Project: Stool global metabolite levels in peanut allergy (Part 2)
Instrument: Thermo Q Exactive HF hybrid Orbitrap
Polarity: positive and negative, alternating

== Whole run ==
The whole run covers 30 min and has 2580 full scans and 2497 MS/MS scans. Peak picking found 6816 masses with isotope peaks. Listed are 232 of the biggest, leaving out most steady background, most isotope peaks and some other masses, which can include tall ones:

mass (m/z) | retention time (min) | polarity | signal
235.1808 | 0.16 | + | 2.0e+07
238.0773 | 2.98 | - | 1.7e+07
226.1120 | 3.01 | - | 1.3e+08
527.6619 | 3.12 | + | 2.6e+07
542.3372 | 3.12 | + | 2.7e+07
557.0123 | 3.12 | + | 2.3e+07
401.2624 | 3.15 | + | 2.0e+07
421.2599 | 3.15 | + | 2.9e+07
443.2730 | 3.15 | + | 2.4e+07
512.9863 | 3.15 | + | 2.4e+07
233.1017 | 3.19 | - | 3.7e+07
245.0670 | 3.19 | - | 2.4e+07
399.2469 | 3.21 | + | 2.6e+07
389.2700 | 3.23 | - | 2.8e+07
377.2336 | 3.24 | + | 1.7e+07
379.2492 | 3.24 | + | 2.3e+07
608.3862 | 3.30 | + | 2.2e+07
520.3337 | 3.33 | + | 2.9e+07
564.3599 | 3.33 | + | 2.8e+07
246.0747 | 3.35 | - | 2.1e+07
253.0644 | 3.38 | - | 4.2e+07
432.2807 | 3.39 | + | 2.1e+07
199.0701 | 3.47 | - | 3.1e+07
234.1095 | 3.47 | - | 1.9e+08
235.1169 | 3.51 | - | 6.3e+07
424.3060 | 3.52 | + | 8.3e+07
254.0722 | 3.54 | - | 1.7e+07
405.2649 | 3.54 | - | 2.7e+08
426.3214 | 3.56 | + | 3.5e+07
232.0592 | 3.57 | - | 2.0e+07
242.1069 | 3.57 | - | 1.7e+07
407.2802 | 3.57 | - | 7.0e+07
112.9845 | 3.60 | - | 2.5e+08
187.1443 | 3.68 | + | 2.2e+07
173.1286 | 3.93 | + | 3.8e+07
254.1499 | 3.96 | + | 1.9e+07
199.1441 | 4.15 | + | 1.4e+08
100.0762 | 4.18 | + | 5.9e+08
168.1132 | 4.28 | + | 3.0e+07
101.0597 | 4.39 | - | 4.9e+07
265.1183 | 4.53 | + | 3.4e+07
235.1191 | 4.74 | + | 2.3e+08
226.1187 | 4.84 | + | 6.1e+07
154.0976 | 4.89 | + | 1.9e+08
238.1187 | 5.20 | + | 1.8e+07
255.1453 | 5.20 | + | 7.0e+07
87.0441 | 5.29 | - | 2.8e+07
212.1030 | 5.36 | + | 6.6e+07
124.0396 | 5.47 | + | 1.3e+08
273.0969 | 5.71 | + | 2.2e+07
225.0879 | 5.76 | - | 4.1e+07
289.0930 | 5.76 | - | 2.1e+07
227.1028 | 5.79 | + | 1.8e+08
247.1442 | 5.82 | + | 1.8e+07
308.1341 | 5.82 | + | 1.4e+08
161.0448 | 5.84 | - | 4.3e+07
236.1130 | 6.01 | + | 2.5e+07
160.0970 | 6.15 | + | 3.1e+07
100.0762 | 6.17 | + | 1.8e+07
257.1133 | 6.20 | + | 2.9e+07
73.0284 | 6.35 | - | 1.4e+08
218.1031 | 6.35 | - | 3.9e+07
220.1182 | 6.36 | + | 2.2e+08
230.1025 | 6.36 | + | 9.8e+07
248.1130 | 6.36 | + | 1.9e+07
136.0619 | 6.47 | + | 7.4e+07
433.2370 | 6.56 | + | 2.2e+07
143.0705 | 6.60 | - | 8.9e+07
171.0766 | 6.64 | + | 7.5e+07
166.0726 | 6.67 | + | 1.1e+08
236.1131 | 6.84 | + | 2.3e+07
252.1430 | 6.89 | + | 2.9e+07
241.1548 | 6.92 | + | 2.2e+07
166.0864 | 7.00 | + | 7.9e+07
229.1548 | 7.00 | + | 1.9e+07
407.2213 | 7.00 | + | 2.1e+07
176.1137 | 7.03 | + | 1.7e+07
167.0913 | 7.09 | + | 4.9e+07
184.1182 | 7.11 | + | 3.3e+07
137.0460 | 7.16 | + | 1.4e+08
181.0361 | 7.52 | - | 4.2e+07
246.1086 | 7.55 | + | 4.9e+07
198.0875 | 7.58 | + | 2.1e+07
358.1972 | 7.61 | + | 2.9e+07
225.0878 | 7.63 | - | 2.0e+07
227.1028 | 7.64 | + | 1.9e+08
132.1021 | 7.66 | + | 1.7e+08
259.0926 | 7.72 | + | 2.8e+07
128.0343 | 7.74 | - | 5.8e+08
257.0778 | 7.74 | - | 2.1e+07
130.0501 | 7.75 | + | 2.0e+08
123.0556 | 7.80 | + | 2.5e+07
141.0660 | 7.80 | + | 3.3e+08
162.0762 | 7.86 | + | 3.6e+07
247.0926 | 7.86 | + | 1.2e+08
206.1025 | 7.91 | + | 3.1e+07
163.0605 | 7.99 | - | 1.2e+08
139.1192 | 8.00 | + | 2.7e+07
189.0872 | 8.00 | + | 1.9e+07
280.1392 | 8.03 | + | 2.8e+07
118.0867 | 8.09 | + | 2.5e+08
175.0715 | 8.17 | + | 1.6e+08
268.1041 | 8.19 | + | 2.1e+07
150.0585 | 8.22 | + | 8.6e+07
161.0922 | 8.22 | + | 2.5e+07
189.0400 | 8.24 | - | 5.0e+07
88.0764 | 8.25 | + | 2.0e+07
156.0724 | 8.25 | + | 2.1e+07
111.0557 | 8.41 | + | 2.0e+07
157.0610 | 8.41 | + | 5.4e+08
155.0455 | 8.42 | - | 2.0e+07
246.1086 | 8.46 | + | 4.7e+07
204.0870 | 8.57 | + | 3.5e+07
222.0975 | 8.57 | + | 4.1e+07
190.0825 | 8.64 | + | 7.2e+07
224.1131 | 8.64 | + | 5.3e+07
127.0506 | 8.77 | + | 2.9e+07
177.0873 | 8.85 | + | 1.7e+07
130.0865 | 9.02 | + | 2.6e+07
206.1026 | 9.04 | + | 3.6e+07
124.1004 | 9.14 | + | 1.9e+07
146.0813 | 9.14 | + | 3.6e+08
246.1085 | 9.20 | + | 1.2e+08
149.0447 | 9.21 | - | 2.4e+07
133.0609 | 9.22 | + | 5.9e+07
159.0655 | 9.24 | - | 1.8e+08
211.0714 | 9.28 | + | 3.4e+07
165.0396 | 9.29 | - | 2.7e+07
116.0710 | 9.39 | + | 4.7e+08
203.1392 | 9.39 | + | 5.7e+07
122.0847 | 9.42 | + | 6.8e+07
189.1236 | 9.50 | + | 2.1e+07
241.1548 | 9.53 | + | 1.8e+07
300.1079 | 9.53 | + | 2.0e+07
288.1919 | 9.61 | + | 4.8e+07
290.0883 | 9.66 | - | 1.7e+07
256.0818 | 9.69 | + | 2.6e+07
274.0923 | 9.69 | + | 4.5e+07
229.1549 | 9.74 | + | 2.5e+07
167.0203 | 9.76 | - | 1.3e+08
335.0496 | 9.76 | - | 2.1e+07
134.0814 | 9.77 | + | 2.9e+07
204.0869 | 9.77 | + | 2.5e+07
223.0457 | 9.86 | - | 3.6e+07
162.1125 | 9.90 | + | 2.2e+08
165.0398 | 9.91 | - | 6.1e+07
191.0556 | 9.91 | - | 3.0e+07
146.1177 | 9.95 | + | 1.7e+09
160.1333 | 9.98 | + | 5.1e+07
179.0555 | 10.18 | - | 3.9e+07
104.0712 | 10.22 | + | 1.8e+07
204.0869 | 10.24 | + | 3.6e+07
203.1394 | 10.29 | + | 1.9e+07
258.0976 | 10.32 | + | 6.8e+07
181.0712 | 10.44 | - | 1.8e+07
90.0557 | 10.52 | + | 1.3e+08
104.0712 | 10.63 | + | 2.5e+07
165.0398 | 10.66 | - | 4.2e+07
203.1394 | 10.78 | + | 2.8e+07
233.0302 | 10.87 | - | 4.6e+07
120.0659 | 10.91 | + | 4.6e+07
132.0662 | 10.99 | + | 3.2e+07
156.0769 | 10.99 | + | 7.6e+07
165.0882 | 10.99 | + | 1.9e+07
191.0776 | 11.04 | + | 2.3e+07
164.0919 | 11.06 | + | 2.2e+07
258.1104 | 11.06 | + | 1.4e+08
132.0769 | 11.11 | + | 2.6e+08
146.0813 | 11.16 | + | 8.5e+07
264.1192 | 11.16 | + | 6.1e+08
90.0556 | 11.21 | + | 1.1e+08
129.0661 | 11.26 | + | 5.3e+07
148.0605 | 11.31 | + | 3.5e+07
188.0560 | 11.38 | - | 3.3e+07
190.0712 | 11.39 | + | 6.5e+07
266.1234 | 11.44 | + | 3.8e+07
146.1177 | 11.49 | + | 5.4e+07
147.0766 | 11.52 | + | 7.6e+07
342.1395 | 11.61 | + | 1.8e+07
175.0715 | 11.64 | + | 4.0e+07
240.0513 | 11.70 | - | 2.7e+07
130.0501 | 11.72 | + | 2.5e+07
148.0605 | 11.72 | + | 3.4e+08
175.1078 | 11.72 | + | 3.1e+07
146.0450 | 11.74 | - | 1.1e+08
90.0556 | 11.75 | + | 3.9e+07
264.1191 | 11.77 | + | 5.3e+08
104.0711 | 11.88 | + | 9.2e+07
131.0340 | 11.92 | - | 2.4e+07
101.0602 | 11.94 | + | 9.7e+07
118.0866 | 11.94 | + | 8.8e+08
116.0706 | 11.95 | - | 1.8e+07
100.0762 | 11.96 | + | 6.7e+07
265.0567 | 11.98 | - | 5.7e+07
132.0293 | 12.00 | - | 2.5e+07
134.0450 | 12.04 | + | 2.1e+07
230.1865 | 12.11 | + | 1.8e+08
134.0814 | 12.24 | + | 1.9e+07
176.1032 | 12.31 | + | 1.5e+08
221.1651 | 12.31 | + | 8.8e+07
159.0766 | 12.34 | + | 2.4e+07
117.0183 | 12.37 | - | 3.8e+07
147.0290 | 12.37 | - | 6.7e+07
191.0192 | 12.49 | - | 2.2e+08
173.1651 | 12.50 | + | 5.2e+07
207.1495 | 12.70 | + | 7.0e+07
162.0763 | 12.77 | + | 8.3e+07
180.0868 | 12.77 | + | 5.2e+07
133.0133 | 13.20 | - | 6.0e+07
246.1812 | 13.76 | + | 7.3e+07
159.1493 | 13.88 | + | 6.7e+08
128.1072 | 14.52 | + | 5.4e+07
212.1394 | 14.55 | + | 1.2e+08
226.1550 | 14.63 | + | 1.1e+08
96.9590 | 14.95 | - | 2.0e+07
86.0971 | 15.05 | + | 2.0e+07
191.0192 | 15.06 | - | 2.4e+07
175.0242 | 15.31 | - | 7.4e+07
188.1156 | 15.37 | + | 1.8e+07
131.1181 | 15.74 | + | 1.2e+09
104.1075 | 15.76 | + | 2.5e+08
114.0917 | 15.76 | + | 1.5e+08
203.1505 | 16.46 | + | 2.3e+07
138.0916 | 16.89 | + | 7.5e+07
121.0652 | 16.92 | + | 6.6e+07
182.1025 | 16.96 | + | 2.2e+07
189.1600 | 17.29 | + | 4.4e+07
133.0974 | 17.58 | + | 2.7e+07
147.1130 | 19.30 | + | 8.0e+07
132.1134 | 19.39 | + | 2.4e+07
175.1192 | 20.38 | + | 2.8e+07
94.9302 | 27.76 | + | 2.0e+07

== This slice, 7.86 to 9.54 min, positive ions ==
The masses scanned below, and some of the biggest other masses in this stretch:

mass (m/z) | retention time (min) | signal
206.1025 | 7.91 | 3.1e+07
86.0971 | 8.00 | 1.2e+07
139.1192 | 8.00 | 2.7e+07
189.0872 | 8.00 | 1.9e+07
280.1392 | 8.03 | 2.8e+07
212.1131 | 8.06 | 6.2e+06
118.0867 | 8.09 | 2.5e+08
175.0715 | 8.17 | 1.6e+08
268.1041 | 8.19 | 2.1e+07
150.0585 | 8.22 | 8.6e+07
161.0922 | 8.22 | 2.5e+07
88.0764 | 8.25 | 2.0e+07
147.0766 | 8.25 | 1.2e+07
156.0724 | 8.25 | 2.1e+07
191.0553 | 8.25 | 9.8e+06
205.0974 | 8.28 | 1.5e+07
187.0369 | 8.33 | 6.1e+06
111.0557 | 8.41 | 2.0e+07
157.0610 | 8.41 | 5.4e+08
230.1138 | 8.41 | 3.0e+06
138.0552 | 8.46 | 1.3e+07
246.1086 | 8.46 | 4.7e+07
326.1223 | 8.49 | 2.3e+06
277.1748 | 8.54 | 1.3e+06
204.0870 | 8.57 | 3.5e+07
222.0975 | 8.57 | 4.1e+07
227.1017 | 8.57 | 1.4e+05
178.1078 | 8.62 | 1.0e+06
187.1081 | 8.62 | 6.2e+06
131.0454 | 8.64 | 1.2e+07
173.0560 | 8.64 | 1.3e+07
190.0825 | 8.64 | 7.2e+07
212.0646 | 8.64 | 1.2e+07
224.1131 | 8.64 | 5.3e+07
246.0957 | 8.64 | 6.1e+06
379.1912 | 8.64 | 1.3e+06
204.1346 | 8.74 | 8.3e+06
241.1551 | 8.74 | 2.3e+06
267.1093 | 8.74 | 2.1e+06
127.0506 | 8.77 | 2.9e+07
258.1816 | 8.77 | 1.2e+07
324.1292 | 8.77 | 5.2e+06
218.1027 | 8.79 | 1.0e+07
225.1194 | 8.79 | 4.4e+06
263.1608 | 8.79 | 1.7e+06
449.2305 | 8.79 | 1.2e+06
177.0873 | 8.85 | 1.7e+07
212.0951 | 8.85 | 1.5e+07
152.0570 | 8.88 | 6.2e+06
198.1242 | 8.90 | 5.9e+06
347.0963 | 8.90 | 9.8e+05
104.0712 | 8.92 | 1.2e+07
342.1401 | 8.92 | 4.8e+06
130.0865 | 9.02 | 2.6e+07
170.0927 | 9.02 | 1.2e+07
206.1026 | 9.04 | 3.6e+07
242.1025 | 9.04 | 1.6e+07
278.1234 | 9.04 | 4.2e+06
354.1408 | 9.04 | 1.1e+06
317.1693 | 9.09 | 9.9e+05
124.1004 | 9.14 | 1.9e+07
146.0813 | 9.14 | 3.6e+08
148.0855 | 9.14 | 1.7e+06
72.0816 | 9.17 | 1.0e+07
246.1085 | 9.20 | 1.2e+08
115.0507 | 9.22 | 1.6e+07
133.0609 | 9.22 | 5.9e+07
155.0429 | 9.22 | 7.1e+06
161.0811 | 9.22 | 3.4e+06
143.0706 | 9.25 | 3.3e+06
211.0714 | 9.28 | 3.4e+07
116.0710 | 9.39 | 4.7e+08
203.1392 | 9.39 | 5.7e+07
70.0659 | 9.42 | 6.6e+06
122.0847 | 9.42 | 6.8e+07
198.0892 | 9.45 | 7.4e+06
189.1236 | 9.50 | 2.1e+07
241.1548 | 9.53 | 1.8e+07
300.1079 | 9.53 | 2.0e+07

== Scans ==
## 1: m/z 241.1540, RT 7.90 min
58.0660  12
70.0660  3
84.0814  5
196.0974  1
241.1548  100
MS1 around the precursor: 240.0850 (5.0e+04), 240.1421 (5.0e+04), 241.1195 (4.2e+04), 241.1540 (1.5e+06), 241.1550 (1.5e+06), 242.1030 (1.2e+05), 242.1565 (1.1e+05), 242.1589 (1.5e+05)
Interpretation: Composition C12H21N2O3+; not identified further. Likely class: Carboxylic acids and derivatives.
Annotated peaks:
  m/z 58.0660 C3H8N+ loss of C9H13NO3
  m/z 70.0660 C4H8N+ loss of C8H13NO3
  m/z 84.0814 C5H10N+ loss of C7H11NO3
  m/z 196.0974 C10H14NO3+ loss of C2H7N
  m/z 241.1548 precursor

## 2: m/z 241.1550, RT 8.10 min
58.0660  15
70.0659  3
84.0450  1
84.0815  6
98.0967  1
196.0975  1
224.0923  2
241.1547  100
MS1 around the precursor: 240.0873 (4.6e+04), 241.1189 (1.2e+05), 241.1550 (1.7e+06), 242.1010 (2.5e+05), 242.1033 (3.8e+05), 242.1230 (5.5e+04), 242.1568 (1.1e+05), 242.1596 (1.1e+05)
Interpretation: Composition C12H21N2O3+; not identified further.
Annotated peaks:
  m/z 58.0660 C3H8N+ loss of C9H13NO3
  m/z 70.0659 C4H8N+ loss of C8H13NO3
  m/z 84.0815 C5H10N+ loss of C7H11NO3
  m/z 98.0967 C6H12N+ loss of C6H9NO3
  m/z 196.0975 C10H14NO3+ loss of C2H7N
  m/z 241.1547 precursor

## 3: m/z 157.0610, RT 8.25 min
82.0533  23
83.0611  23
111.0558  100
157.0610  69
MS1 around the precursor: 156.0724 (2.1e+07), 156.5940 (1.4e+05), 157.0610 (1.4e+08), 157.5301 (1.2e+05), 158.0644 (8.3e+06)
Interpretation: Composition C6H9N2O3+; not identified further.
Annotated peaks:
  m/z 83.0611 C4H7N2+ loss of C2H2O3
  m/z 111.0558 C5H7N2O+ loss of CH2O2
  m/z 157.0610 precursor

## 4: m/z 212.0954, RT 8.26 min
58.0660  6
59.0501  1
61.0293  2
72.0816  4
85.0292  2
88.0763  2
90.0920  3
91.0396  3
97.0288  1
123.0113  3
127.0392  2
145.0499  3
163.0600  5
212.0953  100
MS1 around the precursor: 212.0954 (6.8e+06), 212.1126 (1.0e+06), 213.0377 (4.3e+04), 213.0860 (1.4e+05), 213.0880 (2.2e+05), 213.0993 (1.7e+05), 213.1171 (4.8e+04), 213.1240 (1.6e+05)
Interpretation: Fragments with one fitting formula: 91.0396 C3H7O3+, 90.0920 C4H12NO+, 88.0763 C4H10NO+, 72.0816 C4H10N+, 61.0293 C2H5O2+, 59.0501 C3H7O+, 58.0660 C3H8N+. Formula: undetermined. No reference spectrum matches.

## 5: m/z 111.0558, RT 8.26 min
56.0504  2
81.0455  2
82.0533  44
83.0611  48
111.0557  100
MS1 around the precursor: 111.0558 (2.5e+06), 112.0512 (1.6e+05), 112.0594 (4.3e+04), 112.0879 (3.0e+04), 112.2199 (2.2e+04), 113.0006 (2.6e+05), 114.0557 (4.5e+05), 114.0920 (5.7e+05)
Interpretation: Elutes with scan 3, whose fragments include this mass, so it may be a piece broken off in the ion source. Without that clue: Composition C5H7N2O+; not identified further. Likely class: Azoles. Possibly formed in the source.
Annotated peaks:
  m/z 81.0455 C4H5N2+ loss of CH2O
  m/z 83.0611 C4H7N2+ loss of CO
  m/z 111.0557 precursor

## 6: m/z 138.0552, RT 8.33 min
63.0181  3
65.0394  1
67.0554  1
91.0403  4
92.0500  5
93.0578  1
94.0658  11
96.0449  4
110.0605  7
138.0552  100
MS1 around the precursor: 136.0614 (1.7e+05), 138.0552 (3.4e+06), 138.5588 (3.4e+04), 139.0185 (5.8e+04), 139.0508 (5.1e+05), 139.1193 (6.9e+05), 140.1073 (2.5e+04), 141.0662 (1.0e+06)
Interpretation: Composition C7H8NO2+; not identified further. Likely class: Pyridines and derivatives.
Annotated peaks:
  m/z 65.0394 C5H5+ loss of C2H3NO2
  m/z 67.0554 C5H7+ loss of C2HNO2
  m/z 92.0500 C6H6N+ loss of CH2O2
  m/z 94.0658 C6H8N+ loss of CO2
  m/z 96.0449 C5H6NO+ loss of C2H2O
  m/z 110.0605 C6H8NO+ loss of CO
  m/z 138.0552 precursor

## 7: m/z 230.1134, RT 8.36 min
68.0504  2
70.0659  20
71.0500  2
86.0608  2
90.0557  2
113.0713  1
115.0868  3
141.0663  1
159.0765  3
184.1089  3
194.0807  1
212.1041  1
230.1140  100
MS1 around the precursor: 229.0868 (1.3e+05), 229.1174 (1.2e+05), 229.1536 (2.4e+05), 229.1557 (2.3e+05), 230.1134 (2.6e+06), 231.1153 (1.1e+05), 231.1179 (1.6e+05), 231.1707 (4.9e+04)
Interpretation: Composition C9H16N3O4+; not identified further.
Annotated peaks:
  m/z 68.0504 C4H6N+ loss of C5H10N2O4
  m/z 70.0659 C4H8N+ loss of C5H8N2O4
  m/z 71.0500 C4H7O+ loss of C5H9N3O3
  m/z 86.0608 C4H8NO+ loss of C5H8N2O3
  m/z 90.0557 C3H8NO2+ loss of C6H8N2O2
  m/z 115.0868 C5H11N2O+ loss of C4H5NO3
  m/z 141.0663 C6H9N2O2+ loss of C3H7NO2
  m/z 159.0765 C6H11N2O3+ loss of C3H5NO
  m/z 184.1089 C8H14N3O2+ loss of CH2O2
  m/z 212.1041 C9H14N3O3+ loss of H2O
  m/z 230.1140 precursor

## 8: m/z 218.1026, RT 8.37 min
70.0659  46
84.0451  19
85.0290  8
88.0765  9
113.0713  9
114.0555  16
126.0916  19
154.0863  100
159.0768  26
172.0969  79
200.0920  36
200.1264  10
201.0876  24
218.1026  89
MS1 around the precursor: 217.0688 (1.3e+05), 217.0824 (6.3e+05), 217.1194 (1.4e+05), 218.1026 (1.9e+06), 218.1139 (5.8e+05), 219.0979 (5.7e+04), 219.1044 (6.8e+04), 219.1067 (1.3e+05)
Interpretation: C9H16NO5+; most likely C9H15NO5 as [M+H]+. No structure assigned. Likely class: Carboxylic acids and derivatives.
Candidates for C9H15NO5 [M+H]+, with the chance of each:
  18% CC(=O)C(C)NC(CCC(=O)O)C(=O)O (in silico)
  82% other
Annotated peaks:
  m/z 70.0659 C4H8N+ loss of C5H8O5
  m/z 84.0451 C4H6NO+ loss of C5H10O4
  m/z 85.0290 C4H5O2+ loss of C5H11NO3
  m/z 88.0765 C4H10NO+ loss of C5H6O4
  m/z 114.0555 C5H8NO2+ loss of C4H8O3
  m/z 126.0916 C7H12NO+ loss of C2H4O4
  m/z 154.0863 C8H12NO2+ loss of CH2O2 + H2O
  m/z 172.0969 C8H14NO3+ loss of CH2O2
  m/z 200.0920 C9H14NO4+ loss of H2O
  m/z 218.1026 precursor

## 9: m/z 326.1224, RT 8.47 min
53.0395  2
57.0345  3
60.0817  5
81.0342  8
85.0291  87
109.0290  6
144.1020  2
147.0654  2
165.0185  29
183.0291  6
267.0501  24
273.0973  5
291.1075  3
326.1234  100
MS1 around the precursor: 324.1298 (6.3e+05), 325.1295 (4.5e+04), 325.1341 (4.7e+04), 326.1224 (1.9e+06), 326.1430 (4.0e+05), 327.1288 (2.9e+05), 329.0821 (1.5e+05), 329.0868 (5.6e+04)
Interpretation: Composition C15H20NO7+; not identified further.
Annotated peaks:
  m/z 60.0817 C3H10N+
  m/z 81.0342 C5H5O+
  m/z 85.0291 C4H5O2+
  m/z 109.0290 C6H5O2+
  m/z 165.0185 C8H5O4+ loss of C7H15NO3
  m/z 183.0291 C8H7O5+ loss of C7H13NO2
  m/z 267.0501 C12H11O7+ loss of C3H9N
  m/z 273.0973 C12H17O7+ loss of C3H3N
  m/z 326.1234 precursor

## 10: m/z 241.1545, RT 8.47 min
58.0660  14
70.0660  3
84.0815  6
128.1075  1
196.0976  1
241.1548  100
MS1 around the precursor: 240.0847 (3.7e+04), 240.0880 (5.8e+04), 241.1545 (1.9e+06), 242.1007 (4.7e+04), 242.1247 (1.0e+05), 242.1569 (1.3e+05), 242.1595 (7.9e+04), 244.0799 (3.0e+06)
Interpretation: Composition C12H21N2O3+; not identified further.
Annotated peaks:
  m/z 58.0660 C3H8N+ loss of C9H13NO3
  m/z 70.0660 C4H8N+ loss of C8H13NO3
  m/z 84.0815 C5H10N+ loss of C7H11NO3
  m/z 128.1075 C7H14NO+ loss of C5H7NO2
  m/z 196.0976 C10H14NO3+ loss of C2H7N
  m/z 241.1548 precursor

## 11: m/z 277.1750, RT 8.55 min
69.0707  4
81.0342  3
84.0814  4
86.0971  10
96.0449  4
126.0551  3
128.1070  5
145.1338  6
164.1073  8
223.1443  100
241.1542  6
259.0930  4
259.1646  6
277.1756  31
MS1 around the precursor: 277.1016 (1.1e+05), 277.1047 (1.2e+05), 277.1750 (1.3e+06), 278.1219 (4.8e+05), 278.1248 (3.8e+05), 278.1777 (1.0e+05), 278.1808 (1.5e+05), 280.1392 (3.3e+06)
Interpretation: C12H25N2O5+; most likely C12H24N2O5 as [M+H]+. No structure assigned. Likely class: Organooxygen compounds.
Candidates for C12H24N2O5 [M+H]+, with the chance of each:
  15% CC(=O)NCCCCCNCC(=O)C(O)C(O)CO (in silico)
  5% CC(=O)NCCCCCNCC1(O)OCC(O)C1O (in silico)
  80% other
Annotated peaks:
  m/z 69.0707 C5H9+
  m/z 84.0814 C5H10N+ loss of C7H15NO5
  m/z 86.0971 C5H12N+ loss of C7H13NO5
  m/z 128.1070 C7H14NO+ loss of C5H11NO4
  m/z 145.1338 C7H17N2O+ loss of C5H8O4
  m/z 164.1073 C10H14NO+
  m/z 223.1443 C12H19N2O2+ loss of 3 H2O
  m/z 241.1542 C12H21N2O3+ loss of 2 H2O
  m/z 259.1646 C12H23N2O4+ loss of H2O
  m/z 277.1756 precursor

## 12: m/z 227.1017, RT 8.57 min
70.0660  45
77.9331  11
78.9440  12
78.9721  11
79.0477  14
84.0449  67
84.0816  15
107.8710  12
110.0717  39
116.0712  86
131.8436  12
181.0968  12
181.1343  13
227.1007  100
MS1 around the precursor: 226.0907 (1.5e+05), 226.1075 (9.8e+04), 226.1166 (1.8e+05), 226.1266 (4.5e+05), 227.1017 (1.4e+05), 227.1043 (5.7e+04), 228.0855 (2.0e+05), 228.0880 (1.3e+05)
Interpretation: Fragments with one fitting formula: 116.0712 C5H10NO2+, 84.0816 C5H10N+, 84.0449 C4H6NO+, 70.0660 C4H8N+. Formula: undetermined. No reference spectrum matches. The spectrum may be mixed.

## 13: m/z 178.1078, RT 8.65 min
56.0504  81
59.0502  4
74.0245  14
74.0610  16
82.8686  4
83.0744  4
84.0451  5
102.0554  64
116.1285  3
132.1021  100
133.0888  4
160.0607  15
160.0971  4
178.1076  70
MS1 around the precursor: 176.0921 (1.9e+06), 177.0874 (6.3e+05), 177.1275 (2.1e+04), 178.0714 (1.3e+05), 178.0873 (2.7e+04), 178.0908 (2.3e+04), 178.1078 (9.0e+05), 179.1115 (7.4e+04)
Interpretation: C7H16NO4+; most likely C7H15NO4 as [M+H]+. No structure assigned. Likely class: Carboxylic acids and derivatives.
Candidates for C7H15NO4 [M+H]+, with the chance of each:
  41% 2-amino-4-(2-methoxyethoxy)butanoic acid, COCCOCCC(N)C(=O)O
  59% other
Annotated peaks:
  m/z 56.0504 C3H6N+ loss of C4H10O4
  m/z 74.0245 C2H4NO2+ loss of C5H12O2
  m/z 74.0610 C3H8NO+ loss of C4H8O3
  m/z 84.0451 C4H6NO+
  m/z 102.0554 C4H8NO2+ loss of C3H8O2
  m/z 132.1021 C6H14NO2+ loss of CH2O2
  m/z 178.1076 precursor

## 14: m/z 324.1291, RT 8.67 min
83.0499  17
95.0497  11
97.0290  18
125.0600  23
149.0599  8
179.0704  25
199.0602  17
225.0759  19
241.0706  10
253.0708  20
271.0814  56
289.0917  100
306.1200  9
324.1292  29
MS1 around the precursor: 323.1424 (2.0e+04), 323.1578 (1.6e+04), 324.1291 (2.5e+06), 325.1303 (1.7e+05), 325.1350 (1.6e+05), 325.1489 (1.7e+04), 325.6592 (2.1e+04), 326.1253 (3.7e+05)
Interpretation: C12H22NO9+; most likely C12H18O9 as [M+NH4]+. No structure assigned.
Annotated peaks:
  m/z 83.0499 C5H7O+
  m/z 95.0497 C6H7O+
  m/z 97.0290 C5H5O2+
  m/z 125.0600 C7H9O2+ loss of C5H13NO7
  m/z 149.0599 C9H9O2+
  m/z 179.0704 C10H11O3+
  m/z 199.0602 C9H11O5+
  m/z 225.0759 C11H13O5+
  m/z 241.0706 C11H13O6+
  m/z 253.0708 C12H13O6+
  m/z 271.0814 C12H15O7+ loss of 2 H2O + NH3
  m/z 289.0917 C12H17O8+ loss of H2O + NH3
  m/z 306.1200 C12H20NO8+ loss of H2O
  m/z 324.1292 precursor

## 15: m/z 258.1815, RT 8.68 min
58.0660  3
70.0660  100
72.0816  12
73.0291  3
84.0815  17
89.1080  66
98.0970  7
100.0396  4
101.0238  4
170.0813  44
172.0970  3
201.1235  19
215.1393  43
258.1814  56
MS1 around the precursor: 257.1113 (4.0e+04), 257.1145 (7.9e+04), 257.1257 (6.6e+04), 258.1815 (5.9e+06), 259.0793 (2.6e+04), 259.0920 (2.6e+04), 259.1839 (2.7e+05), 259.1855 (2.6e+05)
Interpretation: Best ion formula, uncertain: C12H24N3O3+.
Annotated peaks:
  m/z 70.0660 C4H8N+ loss of C8H16N2O3
  m/z 72.0816 C4H10N+ loss of C8H14N2O3
  m/z 84.0815 C5H10N+ loss of C7H14N2O3
  m/z 89.1080 C4H13N2+ loss of C8H11NO3
  m/z 98.0970 C6H12N+ loss of C6H12N2O3
  m/z 170.0813 C8H12NO3+ loss of C4H12N2
  m/z 201.1235 C9H17N2O3+ loss of C3H7N
  m/z 215.1393 C10H19N2O3+ loss of C2H5N
  m/z 258.1814 precursor

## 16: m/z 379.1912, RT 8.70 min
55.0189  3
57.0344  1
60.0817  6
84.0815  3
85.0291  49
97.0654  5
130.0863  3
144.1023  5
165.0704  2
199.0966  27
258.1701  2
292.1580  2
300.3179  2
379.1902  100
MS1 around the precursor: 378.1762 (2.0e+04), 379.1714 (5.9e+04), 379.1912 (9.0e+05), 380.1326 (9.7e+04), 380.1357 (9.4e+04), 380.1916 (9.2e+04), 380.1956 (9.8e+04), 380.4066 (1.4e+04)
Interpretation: Fragments with one fitting formula: 97.0654 C6H9O+, 85.0291 C4H5O2+, 84.0815 C5H10N+, 60.0817 C3H10N+, 55.0189 C3H3O+. Formula: undetermined. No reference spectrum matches.

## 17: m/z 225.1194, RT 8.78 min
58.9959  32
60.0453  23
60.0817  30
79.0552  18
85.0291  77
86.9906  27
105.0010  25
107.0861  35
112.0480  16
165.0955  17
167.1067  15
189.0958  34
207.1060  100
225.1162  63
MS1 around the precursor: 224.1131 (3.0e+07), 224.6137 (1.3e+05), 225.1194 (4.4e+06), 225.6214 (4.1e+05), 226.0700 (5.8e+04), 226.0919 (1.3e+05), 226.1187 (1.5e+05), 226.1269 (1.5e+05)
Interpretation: Fragments with one fitting formula: 60.0817 C3H10N+, 60.0453 C2H6NO+. Formula: undetermined. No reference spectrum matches.

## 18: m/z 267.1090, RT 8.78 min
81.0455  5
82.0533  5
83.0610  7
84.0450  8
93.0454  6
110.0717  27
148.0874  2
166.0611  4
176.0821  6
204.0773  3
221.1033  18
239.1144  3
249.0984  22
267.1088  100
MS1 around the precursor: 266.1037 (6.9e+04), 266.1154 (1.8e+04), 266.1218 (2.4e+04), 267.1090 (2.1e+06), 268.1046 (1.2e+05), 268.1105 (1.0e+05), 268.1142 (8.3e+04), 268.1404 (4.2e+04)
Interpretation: C11H15N4O4+; most likely C11H14N4O4 as [M+H]+. No structure assigned. Likely class: Carboxylic acids and derivatives.
Candidates for C11H14N4O4 [M+H]+, with the chance of each:
  59% O=C1CCC(C(=O)NC(Cc2cnc[nH]2)C(=O)O)N1
  41% other
Annotated peaks:
  m/z 81.0455 C4H5N2+ loss of C7H10N2O4
  m/z 83.0610 C4H7N2+ loss of C7H8N2O4
  m/z 84.0450 C4H6NO+ loss of C7H9N3O3
  m/z 93.0454 C5H5N2+ loss of C6H10N2O4
  m/z 110.0717 C5H8N3+ loss of C6H7NO4
  m/z 148.0874 C8H10N3+ loss of C3H5NO4
  m/z 166.0611 C7H8N3O2+ loss of C4H7NO2
  m/z 176.0821 C9H10N3O+ loss of C2H5NO3
  m/z 204.0773 C10H10N3O2+ loss of CH5NO2
  m/z 221.1033 C10H13N4O2+ loss of CH2O2
  m/z 239.1144 C10H15N4O3+ loss of CO
  m/z 249.0984 C11H13N4O3+ loss of H2O
  m/z 267.1088 precursor

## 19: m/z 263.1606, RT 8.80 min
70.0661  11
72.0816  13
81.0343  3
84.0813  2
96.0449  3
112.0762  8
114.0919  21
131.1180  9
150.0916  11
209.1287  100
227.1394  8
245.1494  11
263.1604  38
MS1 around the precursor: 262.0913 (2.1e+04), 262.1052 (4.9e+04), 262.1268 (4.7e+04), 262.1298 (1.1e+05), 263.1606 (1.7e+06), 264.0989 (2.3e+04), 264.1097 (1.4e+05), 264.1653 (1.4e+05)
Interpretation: C11H23N2O5+; most likely C11H22N2O5 as [M+H]+. No structure assigned.
Candidates for C11H22N2O5 [M+H]+, with the chance of each:
  14% CC(=O)NCCCCNCC(=O)C(O)C(O)CO (in silico)
  86% other
Annotated peaks:
  m/z 70.0661 C4H8N+ loss of C7H15NO5
  m/z 72.0816 C4H10N+ loss of C7H13NO5
  m/z 112.0762 C6H10NO+ loss of C5H13NO4
  m/z 114.0919 C6H12NO+ loss of C5H11NO4
  m/z 131.1180 C6H15N2O+ loss of C5H8O4
  m/z 150.0916 C9H12NO+
  m/z 209.1287 C11H17N2O2+ loss of 3 H2O
  m/z 227.1394 C11H19N2O3+ loss of 2 H2O
  m/z 245.1494 C11H21N2O4+ loss of H2O
  m/z 263.1604 precursor

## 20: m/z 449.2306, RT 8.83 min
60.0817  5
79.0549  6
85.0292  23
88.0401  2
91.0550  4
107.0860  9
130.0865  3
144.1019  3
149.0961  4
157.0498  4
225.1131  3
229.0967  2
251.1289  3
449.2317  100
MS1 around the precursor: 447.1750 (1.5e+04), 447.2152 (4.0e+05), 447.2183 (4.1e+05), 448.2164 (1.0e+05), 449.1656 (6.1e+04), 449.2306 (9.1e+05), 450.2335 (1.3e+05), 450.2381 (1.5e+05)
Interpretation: Fragments with one fitting formula: 107.0860 C8H11+, 91.0550 C7H7+, 88.0401 C3H6NO2+, 85.0292 C4H5O2+, 79.0549 C6H7+, 60.0817 C3H10N+. Formula candidates: C20H37N2O7S+, score 0.10. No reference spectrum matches.

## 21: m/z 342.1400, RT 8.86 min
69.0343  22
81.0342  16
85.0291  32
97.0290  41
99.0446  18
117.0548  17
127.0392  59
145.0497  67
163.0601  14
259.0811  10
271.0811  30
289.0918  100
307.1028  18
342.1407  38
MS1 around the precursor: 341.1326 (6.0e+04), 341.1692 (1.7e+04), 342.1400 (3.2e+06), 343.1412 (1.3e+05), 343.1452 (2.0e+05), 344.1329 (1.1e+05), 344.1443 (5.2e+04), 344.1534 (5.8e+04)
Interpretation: C12H24NO10+; most likely C12H20O10 as [M+NH4]+. No structure assigned.
Annotated peaks:
  m/z 69.0343 C4H5O+
  m/z 81.0342 C5H5O+
  m/z 85.0291 C4H5O2+
  m/z 97.0290 C5H5O2+
  m/z 99.0446 C5H7O2+
  m/z 117.0548 C5H9O3+
  m/z 127.0392 C6H7O3+
  m/z 145.0497 C6H9O4+ loss of C6H15NO6
  m/z 163.0601 C6H11O5+ loss of C6H13NO5
  m/z 259.0811 C11H15O7+
  m/z 271.0811 C12H15O7+
  m/z 289.0918 C12H17O8+ loss of 2 H2O + NH3
  m/z 307.1028 C12H19O9+ loss of H2O + NH3
  m/z 342.1407 precursor

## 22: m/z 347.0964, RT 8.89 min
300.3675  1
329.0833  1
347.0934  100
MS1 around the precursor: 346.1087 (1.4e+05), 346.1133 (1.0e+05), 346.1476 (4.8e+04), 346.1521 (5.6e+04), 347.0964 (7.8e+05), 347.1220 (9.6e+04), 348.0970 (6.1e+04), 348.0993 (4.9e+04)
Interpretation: Elutes with scan 21, and the two masses fit one molecule, C12H20O10, as [M+NH4]+ there and [M+Na]+ here. So this ion is probably C12H20NaO10+.
Annotated peaks:
  m/z 329.0833 C12H18NaO9+ loss of H2O
  m/z 347.0934 precursor

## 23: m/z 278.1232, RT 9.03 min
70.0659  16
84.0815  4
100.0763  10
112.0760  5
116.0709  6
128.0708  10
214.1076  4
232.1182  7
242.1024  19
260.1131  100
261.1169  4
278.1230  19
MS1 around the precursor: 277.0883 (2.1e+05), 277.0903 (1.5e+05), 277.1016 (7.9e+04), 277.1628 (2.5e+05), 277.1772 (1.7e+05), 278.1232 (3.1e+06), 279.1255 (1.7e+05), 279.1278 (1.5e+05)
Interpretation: C11H20NO7+; most likely C11H19NO7 as [M+H]+. No structure assigned. Likely class: Carboxylic acids and derivatives.
Candidates for C11H19NO7 [M+H]+, with the chance of each:
  16% O=C(CN1CCCC1C(=O)O)C(O)C(O)C(O)CO
  15% N-(1-Deoxy-1-fructosyl)proline, O=C(O)C1CCCN1CC1(O)OC(CO)C(O)C1O
  9% O=C(O)C1CCCN1CC1(O)OCC(O)C(O)C1O
  60% other
Annotated peaks:
  m/z 70.0659 C4H8N+
  m/z 84.0815 C5H10N+ loss of C6H10O7
  m/z 100.0763 C5H10NO+ loss of C6H10O6
  m/z 112.0760 C6H10NO+ loss of C5H10O6
  m/z 116.0709 C5H10NO2+ loss of C6H10O5
  m/z 128.0708 C6H10NO2+ loss of C5H10O5
  m/z 232.1182 C10H18NO5+ loss of CH2O2
  m/z 242.1024 C11H16NO5+ loss of 2 H2O
  m/z 260.1131 C11H18NO6+ loss of H2O
  m/z 278.1230 precursor

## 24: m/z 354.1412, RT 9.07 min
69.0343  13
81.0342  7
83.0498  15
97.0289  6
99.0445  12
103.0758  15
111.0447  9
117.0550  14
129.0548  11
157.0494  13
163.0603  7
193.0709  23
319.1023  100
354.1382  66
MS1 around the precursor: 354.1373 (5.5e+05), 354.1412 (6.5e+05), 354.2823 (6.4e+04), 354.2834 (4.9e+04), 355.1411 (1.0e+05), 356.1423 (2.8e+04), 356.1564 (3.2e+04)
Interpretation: Fragments with one fitting formula: 117.0550 C5H9O3+, 111.0447 C6H7O2+, 83.0498 C5H7O+, 81.0342 C5H5O+, 69.0343 C4H5O+. Formula: undetermined. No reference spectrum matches. The spectrum may be mixed.

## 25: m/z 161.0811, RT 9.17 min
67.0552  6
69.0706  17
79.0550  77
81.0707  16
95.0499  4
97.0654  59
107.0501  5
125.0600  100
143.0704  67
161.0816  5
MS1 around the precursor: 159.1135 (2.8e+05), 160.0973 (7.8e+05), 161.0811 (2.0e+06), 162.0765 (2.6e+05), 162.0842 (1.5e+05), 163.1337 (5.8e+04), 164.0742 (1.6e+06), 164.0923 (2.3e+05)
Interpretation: C7H13O4+; most likely C7H12O4 as [M+H]+. No structure assigned.
Annotated peaks:
  m/z 67.0552 C5H7+ loss of C2H6O4
  m/z 69.0706 C5H9+ loss of C2H4O4
  m/z 79.0550 C6H7+
  m/z 81.0707 C6H9+ loss of CH4O4
  m/z 95.0499 C6H7O+
  m/z 97.0654 C6H9O+ loss of CH2O2 + H2O
  m/z 107.0501 C7H7O+ loss of 3 H2O
  m/z 125.0600 C7H9O2+ loss of 2 H2O
  m/z 143.0704 C7H11O3+ loss of H2O
  m/z 161.0816 precursor

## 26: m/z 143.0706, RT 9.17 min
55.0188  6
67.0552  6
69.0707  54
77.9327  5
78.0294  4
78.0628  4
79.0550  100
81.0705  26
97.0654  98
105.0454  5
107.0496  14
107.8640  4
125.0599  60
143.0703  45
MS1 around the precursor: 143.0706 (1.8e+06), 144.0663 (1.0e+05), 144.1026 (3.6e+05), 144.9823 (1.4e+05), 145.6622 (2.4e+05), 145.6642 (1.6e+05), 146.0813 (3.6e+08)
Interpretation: Comes out with scan 25, and together they fit one molecule, C7H12O4, as [M+H]+ there and [M+H-H2O]+ here. The ion is then C7H11O3+.
Annotated peaks:
  m/z 55.0188 C3H3O+ loss of C4H8O2
  m/z 67.0552 C5H7+ loss of C2H4O3
  m/z 69.0707 C5H9+ loss of C2H2O3
  m/z 79.0550 C6H7+ loss of CH2O2 + H2O
  m/z 81.0705 C6H9+ loss of CH2O3
  m/z 97.0654 C6H9O+ loss of CH2O2
  m/z 107.0496 C7H7O+ loss of 2 H2O
  m/z 125.0599 C7H9O2+ loss of H2O
  m/z 143.0703 precursor

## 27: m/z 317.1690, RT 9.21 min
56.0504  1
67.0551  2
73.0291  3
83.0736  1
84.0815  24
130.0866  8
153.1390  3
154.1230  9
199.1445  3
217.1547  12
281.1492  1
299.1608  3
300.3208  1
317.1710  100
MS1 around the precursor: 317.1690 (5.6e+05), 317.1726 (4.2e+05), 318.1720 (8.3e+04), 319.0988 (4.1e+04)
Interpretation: Fragments with one fitting formula: 153.1390 C9H17N2+, 84.0815 C5H10N+, 73.0291 C3H5O2+, 67.0551 C5H7+, 56.0504 C3H6N+. Formula candidates: C14H25N2O6+, score 0.48. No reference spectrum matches.

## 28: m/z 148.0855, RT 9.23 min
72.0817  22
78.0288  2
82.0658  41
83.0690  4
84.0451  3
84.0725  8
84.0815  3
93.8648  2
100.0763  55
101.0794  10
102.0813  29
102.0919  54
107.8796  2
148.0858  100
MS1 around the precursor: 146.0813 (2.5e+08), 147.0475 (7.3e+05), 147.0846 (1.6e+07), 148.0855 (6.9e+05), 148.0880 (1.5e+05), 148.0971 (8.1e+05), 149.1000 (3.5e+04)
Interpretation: Neutral losses: CH2O2 to 102.0813. Fragments with one fitting formula: 100.0763 C5H10NO+, 84.0815 C5H10N+, 82.0658 C5H8N+, 72.0817 C4H10N+. Formula: undetermined. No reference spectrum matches. The spectrum may be mixed.

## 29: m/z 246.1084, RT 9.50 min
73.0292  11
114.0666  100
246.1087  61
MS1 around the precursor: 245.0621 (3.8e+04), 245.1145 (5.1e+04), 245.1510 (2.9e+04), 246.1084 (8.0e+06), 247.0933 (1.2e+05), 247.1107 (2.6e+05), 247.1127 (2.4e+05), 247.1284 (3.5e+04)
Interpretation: Best ion formula, uncertain: C9H16N3O5+.
Annotated peaks:
  m/z 73.0292 C3H5O2+ loss of C6H11N3O3
  m/z 114.0666 C4H8N3O+ loss of C5H8O4
  m/z 246.1087 precursor

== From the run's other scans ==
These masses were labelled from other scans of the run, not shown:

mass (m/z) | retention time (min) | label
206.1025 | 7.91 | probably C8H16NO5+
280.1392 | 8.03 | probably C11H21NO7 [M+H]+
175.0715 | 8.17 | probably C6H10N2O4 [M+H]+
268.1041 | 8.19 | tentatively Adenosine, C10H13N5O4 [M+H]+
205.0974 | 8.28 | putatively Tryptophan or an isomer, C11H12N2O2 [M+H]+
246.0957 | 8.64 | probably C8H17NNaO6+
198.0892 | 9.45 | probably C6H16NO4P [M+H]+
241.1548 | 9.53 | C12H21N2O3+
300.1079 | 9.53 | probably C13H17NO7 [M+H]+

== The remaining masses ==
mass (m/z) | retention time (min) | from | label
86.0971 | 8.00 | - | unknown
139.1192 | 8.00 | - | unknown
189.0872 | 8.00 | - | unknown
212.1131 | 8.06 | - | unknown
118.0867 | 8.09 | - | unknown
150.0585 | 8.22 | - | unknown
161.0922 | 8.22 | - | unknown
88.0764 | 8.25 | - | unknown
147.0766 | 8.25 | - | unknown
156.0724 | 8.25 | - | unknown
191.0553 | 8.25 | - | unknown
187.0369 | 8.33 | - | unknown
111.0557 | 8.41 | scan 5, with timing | C5H7N2O+, probably an in-source fragment of the molecule that gives 157.0610 (C6H9N2O3+)
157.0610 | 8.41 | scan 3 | C6H9N2O3+
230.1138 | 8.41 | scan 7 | C9H16N3O4+
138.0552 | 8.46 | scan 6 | C7H8NO2+
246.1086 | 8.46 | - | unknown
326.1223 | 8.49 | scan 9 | C15H20NO7+
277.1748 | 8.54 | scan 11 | probably C12H24N2O5 [M+H]+
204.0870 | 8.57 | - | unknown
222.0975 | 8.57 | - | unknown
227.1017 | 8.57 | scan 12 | unknown
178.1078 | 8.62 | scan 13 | probably C7H15NO4 [M+H]+
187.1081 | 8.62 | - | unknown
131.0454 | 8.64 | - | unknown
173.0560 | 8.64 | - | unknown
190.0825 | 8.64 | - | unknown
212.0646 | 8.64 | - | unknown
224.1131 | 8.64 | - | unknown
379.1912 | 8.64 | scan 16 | unknown
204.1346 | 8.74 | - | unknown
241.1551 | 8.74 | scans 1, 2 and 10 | C12H21N2O3+
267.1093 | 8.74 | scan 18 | probably C11H14N4O4 [M+H]+
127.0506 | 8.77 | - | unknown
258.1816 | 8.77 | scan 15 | tentatively C12H24N3O3+
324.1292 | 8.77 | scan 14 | probably C12H18O9 [M+NH4]+
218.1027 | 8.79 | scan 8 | probably C9H15NO5 [M+H]+
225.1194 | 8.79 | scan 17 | unknown
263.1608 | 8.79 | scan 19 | probably C11H22N2O5 [M+H]+
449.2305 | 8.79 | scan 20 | unknown
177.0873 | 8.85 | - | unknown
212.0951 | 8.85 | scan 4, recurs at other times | unknown (perhaps background, or a peak's tail)
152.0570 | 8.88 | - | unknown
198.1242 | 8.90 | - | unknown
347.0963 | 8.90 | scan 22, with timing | probably [M+Na]+ of the molecule that gives 342.1401 (C12H20O10)
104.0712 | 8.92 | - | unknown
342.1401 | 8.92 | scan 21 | probably C12H20O10 [M+NH4]+
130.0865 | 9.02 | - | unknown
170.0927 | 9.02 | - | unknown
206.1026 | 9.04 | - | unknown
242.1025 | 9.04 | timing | probably [M+H-2H2O]+ of the molecule that gives 278.1234 (C11H19NO7)
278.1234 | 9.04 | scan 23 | probably C11H19NO7 [M+H]+
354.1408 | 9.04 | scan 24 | unknown
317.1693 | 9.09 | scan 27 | unknown
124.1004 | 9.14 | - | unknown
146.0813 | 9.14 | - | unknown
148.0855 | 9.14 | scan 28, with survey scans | probably an isotope peak of 146.0813
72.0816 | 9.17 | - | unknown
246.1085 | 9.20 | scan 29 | tentatively C9H16N3O5+
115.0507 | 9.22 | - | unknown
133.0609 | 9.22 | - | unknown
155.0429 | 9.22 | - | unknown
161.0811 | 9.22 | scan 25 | probably C7H12O4 [M+H]+
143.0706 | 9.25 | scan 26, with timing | probably [M+H-H2O]+ of the molecule that gives 161.0811 (C7H12O4)
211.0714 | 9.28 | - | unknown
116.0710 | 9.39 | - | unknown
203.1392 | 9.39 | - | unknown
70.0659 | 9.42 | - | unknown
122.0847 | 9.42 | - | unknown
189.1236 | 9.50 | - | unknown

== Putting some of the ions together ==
- At 8.92 min, 2 masses probably come from one molecule, C12H20O10: 342.1401 [M+NH4]+ and 347.0963 [M+Na]+.
- At 9.04 min, 2 masses probably come from one molecule, C11H19NO7: 278.1234 [M+H]+ and 242.1025 [M+H-2H2O]+.
- At 9.22 min, 2 masses probably come from one molecule, C7H12O4: 161.0811 [M+H]+ and 143.0706 [M+H-H2O]+.